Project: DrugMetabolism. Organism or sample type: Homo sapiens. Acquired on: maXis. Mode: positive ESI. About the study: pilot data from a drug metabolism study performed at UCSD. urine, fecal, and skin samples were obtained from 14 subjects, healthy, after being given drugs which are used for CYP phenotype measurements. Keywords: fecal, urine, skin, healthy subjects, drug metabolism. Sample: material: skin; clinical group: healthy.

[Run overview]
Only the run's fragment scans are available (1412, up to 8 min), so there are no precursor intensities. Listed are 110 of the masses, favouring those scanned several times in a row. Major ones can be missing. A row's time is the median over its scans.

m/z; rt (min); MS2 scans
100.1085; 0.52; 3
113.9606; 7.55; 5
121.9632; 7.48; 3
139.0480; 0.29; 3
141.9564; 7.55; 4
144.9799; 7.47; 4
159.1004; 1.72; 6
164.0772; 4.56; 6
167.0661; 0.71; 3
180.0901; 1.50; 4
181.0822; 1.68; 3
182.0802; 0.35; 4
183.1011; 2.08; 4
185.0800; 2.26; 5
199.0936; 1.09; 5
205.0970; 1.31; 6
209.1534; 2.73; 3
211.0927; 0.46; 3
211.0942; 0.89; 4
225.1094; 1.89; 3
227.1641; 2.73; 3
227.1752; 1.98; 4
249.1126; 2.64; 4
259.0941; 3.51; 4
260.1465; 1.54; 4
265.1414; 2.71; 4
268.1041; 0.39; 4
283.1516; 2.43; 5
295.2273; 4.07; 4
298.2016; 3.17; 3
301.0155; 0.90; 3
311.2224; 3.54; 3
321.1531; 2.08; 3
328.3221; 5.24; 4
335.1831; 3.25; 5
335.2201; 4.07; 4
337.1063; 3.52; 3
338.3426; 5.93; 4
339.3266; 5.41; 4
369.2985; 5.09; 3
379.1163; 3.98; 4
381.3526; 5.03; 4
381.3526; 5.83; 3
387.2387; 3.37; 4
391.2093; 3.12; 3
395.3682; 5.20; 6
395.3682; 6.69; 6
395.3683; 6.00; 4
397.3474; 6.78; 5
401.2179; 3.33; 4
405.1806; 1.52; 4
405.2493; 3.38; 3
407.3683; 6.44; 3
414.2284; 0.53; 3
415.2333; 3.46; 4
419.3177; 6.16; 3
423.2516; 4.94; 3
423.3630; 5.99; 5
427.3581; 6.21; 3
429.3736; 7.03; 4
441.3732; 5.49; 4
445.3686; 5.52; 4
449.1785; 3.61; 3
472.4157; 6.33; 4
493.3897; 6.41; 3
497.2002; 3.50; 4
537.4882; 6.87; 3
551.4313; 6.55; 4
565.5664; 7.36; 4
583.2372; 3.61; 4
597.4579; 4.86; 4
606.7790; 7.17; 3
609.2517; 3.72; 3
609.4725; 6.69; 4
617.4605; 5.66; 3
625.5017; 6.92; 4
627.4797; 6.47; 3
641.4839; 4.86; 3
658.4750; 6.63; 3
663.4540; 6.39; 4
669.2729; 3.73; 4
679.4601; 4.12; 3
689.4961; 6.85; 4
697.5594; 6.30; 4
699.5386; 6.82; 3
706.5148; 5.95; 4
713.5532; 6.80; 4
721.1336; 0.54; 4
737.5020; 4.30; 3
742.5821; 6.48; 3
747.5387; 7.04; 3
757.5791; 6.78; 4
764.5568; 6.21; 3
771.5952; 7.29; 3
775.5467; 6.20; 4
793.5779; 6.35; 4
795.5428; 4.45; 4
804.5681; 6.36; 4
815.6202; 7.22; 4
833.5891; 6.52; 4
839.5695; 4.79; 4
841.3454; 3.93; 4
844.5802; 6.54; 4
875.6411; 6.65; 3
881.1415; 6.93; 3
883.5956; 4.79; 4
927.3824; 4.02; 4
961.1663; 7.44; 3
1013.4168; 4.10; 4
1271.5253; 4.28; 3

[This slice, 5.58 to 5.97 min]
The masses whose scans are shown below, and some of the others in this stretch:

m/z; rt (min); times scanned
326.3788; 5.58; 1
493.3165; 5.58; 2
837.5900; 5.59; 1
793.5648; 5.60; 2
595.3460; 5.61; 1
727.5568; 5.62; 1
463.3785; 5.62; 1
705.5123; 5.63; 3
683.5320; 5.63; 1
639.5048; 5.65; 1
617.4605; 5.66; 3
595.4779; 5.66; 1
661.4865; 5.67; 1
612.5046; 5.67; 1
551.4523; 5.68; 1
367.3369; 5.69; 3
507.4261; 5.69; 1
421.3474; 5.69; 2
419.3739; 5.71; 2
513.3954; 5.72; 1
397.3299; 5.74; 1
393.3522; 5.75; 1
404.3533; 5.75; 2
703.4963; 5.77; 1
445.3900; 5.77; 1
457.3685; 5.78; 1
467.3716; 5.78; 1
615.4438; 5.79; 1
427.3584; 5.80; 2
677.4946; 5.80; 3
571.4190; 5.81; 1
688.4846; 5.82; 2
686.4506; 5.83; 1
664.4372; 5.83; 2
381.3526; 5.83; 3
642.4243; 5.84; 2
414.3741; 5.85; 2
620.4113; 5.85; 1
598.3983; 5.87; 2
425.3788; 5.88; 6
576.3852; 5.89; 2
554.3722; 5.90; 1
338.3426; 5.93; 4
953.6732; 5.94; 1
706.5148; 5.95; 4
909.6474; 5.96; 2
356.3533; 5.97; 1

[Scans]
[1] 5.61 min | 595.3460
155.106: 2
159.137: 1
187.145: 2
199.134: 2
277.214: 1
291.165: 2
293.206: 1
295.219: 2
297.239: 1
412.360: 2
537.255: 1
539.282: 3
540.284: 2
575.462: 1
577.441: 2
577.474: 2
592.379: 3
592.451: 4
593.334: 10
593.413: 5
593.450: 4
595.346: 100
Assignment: Ion formula probably C30H52NaO10+. Another ion of the same compound would help confirm this.

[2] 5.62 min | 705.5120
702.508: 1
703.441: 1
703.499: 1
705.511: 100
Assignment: Ion formula probably C36H74NaO11+. Another ion of the same compound would help confirm this.

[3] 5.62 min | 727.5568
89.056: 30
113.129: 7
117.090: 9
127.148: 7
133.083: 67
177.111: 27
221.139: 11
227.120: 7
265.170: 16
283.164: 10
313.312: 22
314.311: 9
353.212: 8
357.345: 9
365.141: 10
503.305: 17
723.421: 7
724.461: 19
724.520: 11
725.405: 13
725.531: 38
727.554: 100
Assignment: Ion formula probably C38H79O12+.

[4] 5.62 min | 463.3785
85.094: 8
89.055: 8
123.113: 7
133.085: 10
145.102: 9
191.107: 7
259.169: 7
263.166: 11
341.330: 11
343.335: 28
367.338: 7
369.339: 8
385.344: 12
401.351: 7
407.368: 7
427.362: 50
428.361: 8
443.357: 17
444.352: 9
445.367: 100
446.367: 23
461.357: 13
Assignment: Ion formula probably C29H51O4+. Confidence 0.89.
Fragment ions:
m/z 445.367 C29H49O3+
m/z 385.344 C27H45O+
m/z 367.338 C27H43+
m/z 343.335 C25H43+
m/z 263.166 C16H23O3+
m/z 191.107 C12H15O2+
m/z 145.102 C11H13+

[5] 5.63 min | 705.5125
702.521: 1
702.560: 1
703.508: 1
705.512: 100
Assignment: Ion formula probably C36H74NaO11+. Another ion of the same compound would help confirm this.

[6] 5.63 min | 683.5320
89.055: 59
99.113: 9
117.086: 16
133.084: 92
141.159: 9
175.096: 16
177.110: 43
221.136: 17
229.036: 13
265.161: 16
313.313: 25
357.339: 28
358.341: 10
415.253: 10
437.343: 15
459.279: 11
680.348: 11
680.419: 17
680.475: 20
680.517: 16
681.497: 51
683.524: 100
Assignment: [M+H]+ of C36H74O11; probably CCCCCCCCCCCCCCCCOCCOCCOCCOCCOCCOCCOCCOCCOCCOCCO or a near isomer.

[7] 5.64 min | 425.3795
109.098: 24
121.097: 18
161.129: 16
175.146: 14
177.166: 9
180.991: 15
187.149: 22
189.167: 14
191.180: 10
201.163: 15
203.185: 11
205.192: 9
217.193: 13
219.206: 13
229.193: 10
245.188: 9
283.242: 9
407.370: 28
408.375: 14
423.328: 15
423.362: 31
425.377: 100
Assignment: Ion formula C30H49O+; adduct and structure open.

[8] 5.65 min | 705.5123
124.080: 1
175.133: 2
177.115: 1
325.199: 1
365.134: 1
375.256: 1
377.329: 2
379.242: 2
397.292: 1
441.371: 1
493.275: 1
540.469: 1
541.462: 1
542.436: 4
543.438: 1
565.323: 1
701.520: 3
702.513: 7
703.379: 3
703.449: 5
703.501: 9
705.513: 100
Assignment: Elutes with scan 6, and the two masses fit one molecule, C36H74O11, as [M+H]+ there and [M+Na]+ here. That would make the ion C36H74NaO11+.

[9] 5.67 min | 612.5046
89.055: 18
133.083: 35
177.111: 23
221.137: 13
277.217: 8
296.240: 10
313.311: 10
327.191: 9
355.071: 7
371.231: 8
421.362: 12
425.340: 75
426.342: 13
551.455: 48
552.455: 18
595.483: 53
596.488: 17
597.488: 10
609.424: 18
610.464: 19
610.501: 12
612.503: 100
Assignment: Ion formula probably C32H70NO9+. Another ion of the same compound would help confirm this.

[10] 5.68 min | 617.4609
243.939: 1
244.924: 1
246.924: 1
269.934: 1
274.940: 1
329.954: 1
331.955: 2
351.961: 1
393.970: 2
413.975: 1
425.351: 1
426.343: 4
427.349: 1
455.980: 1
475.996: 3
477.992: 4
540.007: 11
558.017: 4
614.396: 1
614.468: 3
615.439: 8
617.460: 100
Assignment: Ion formula probably C32H66NaO9+. Another ion of the same compound would help confirm this.

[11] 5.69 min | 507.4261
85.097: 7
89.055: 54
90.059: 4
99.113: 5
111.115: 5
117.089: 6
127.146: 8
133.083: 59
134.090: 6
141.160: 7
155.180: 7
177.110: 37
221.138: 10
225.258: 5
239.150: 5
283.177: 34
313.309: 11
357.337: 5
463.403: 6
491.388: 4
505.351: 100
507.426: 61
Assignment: Fragments with one fitting formula: 155.180 C11H23+, 111.115 C8H15+. Formula: undetermined. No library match.

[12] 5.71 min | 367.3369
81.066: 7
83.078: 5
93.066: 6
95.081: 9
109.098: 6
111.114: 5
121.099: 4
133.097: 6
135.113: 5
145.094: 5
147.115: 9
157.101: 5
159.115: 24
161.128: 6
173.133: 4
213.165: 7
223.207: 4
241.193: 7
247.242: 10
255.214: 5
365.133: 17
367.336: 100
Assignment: Ion formula probably C27H43+.

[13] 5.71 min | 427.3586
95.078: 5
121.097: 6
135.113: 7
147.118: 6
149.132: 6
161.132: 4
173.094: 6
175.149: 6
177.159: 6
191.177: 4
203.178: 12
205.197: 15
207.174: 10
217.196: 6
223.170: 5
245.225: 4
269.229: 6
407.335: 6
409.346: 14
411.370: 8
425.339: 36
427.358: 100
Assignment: Ion formula probably C29H47O2+.

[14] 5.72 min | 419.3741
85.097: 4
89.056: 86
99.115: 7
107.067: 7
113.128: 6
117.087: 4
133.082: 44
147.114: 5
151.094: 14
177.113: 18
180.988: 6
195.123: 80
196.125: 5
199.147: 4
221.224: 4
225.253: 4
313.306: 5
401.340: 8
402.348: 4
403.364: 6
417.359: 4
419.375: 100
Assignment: Ion formula probably C24H51O5+. A better scan would help confirm this.

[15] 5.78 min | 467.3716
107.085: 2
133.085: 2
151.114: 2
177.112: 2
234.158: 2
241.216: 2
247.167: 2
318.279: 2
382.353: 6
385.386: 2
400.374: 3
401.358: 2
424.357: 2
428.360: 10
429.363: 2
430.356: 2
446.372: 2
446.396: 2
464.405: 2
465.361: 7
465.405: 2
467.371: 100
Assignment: Ion formula probably C26H52NaO5+. Another ion of the same compound would help confirm this.

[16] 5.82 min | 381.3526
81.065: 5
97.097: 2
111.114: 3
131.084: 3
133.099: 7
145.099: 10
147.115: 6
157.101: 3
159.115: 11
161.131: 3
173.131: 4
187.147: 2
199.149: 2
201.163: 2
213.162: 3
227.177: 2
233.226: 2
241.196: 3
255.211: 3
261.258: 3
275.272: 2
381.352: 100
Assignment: Likely formula C28H48O2 ([M+H-2H2O]+, ion C28H45+). Confidence 0.79. Class: Steroids and steroid derivatives.
Possible structures for C28H48O2 [M+H-2H2O]+ (probability):
CC(C)C(C)CCC(C)C1CCC2C3C(O)C=C4CC(O)CCC4(C)C3CCC12C, p=0.10
other, p=0.90
Fragment ions:
m/z 381.352 precursor
m/z 275.272 C20H35+
m/z 261.258 C19H33+
m/z 255.211 C19H27+
m/z 241.196 C18H25+
m/z 233.226 C17H29+
m/z 227.177 C17H23+
m/z 213.162 C16H21+
m/z 201.163 C15H21+
m/z 199.149 C15H19+
m/z 187.147 C14H19+
m/z 173.131 C13H17+
m/z 161.131 C12H17+
m/z 159.115 C12H15+
m/z 157.101 C12H13+
m/z 147.115 C11H15+
m/z 145.099 C11H13+
m/z 131.084 C10H11+

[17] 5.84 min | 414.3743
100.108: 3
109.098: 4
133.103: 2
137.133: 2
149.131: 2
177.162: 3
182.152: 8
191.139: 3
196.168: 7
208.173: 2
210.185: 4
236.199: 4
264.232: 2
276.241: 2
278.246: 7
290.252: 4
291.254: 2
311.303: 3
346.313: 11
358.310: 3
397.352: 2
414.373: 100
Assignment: Neutral losses: C4H8 to 358.310, C5H8 to 346.313. Fragments with one fitting formula: 137.133 C10H17+. Formula: undetermined. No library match.

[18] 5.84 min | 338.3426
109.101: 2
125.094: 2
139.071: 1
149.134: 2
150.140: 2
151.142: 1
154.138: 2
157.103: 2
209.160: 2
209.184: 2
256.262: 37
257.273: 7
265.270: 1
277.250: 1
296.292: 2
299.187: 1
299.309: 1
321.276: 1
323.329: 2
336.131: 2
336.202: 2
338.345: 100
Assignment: Candidate ion formulas, none certain: C22H44NO+, score 0.72. If right, neutral C22H43NO, [M+H]+. Under C22H44NO+: peaks explained: 296.292 C19H38NO+, 256.262 C16H34NO+, 125.094 C8H13O+, 109.101 C8H13+. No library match.

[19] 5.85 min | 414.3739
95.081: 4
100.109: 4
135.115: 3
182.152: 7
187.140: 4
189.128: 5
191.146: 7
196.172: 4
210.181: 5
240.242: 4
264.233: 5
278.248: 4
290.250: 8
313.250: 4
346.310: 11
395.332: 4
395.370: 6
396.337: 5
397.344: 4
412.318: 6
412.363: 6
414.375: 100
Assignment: Neutral losses: NH3 to 397.344, C5H8 to 346.310. Candidate ion formulas, none certain: C28H48NO+, score 0.62. If right, neutral C28H47NO, [M+H]+. Under C28H48NO+: assigned ions: 397.344 C28H45O+, 346.310 C23H40NO+, 313.250 C22H33O+, 290.250 C19H32NO+, 278.248 C18H32NO+, 264.233 C17H30NO+, 189.128 C13H17O+, 182.152 C11H20NO+, 135.115 C10H15+. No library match.

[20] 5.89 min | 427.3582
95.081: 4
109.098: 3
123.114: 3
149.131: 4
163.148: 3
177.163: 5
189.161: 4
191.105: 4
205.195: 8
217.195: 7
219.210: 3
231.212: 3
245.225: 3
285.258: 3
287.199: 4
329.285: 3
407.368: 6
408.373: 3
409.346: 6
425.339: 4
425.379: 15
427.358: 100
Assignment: Likely formula C29H46O2 ([M+H]+, ion C29H47O2+). Confidence 0.74.
Fragment ions:
m/z 427.358 precursor
m/z 409.346 C29H45O+
m/z 329.285 C23H37O+
m/z 287.199 C19H27O2+
m/z 285.258 C21H33+
m/z 245.225 C18H29+
m/z 231.212 C17H27+
m/z 219.210 C16H27+
m/z 217.195 C16H25+
m/z 205.195 C15H25+
m/z 191.105 C12H15O2+
m/z 189.161 C14H21+
m/z 177.163 C13H21+
m/z 163.148 C12H19+
m/z 149.131 C11H17+

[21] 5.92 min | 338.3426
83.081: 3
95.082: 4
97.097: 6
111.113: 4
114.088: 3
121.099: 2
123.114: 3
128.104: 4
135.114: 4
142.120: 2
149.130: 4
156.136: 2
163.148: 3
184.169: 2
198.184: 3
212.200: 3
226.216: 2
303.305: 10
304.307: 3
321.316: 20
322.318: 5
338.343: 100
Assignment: Tentatively the lipid FA 22:1 amide (C22H43NO, [M+H]+). A better scan would help confirm this. Confidence 0.53.
Fragment ions:
m/z 338.343 precursor
m/z 321.316 C22H41O+
m/z 303.305 C22H39+
m/z 226.216 C14H28NO+
m/z 212.200 C13H26NO+
m/z 198.184 C12H24NO+
m/z 184.169 C11H22NO+
m/z 163.148 C12H19+
m/z 156.136 C9H18NO+

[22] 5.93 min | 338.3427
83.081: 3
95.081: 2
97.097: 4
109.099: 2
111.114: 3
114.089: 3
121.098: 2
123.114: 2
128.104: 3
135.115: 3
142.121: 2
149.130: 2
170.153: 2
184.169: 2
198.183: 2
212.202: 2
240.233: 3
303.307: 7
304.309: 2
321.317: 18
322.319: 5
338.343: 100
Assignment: Likely the lipid FA 22:1 amide (C22H43NO, [M+H]+). Confidence 0.77.
Fragment ions:
m/z 338.343 precursor
m/z 321.317 C22H41O+
m/z 303.307 C22H39+
m/z 240.233 C15H30NO+
m/z 212.202 C13H26NO+
m/z 198.183 C12H24NO+
m/z 184.169 C11H22NO+
m/z 170.153 C10H20NO+
m/z 149.130 C11H17+
m/z 142.121 C8H16NO+
m/z 135.115 C10H15+

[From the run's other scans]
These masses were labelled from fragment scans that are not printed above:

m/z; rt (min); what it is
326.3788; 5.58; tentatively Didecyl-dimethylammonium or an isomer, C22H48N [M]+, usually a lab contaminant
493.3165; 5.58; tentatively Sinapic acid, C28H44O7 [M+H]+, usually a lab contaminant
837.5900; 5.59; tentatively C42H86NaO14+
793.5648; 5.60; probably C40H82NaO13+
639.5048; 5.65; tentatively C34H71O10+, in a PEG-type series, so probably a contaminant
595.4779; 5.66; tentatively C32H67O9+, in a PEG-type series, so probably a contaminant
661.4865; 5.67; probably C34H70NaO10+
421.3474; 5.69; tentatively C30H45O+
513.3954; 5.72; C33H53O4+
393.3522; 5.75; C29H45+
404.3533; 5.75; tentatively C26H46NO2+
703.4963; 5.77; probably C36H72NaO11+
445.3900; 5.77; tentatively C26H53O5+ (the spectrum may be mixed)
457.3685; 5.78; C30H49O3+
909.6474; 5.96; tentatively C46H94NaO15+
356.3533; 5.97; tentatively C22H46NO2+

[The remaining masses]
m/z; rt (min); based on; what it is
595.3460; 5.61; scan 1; tentatively C30H52NaO10+
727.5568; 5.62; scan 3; tentatively C38H79O12+, in a PEG-type series, so probably a contaminant
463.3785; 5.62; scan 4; tentatively C29H51O4+
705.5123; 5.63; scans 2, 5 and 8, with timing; probably [M+Na]+ of the molecule that gives 683.5320 (C36H74O11), usually a lab contaminant
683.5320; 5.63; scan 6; likely CCCCCCCCCCCCCCCCOCCOCCOCCOCCOCCOCCOCCOCCOCCOCCO or an isomer, C36H74O11 [M+H]+, usually a lab contaminant
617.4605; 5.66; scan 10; tentatively C32H66NaO9+
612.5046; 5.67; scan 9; tentatively C32H70NO9+
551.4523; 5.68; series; probably an ethoxylated polymer, in a series with steps of C2H4O
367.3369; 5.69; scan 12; tentatively C27H43+
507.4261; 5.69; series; probably an ethoxylated polymer, in a series with steps of C2H4O
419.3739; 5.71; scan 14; tentatively C24H51O5+, in a PEG-type series, so probably a contaminant
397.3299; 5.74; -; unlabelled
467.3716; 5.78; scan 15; tentatively C26H52NaO5+
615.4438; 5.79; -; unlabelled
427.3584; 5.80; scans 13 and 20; probably C29H46O2 [M+H]+
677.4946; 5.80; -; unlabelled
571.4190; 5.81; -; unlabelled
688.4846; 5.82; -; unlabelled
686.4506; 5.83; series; probably an ethoxylated polymer, in a series with steps of C2H4O
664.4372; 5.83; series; probably an ethoxylated polymer, in a series with steps of C2H4O
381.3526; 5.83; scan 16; probably C28H48O2 [M+H-2H2O]+
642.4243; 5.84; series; probably an ethoxylated polymer, in a series with steps of C2H4O
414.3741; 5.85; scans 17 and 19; unlabelled
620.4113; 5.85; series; probably an ethoxylated polymer, in a series with steps of C2H4O
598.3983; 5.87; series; probably an ethoxylated polymer, in a series with steps of C2H4O
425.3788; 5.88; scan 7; probably C30H49O+
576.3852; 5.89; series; probably an ethoxylated polymer, in a series with steps of C2H4O
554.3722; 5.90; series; probably an ethoxylated polymer, in a series with steps of C2H4O
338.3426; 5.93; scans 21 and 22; likely FA 22:1 amide, C22H43NO [M+H]+, usually a lab contaminant
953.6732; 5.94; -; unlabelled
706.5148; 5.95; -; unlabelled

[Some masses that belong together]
- At 5.63 min, 2 masses probably come from one molecule, likely CCCCCCCCCCCCCCCCOCCOCCOCCOCCOCCOCCOCCOCCOCCOCCO or an isomer (C36H74O11), usually a lab contaminant: 683.5320 [M+H]+ and 705.5123 [M+Na]+.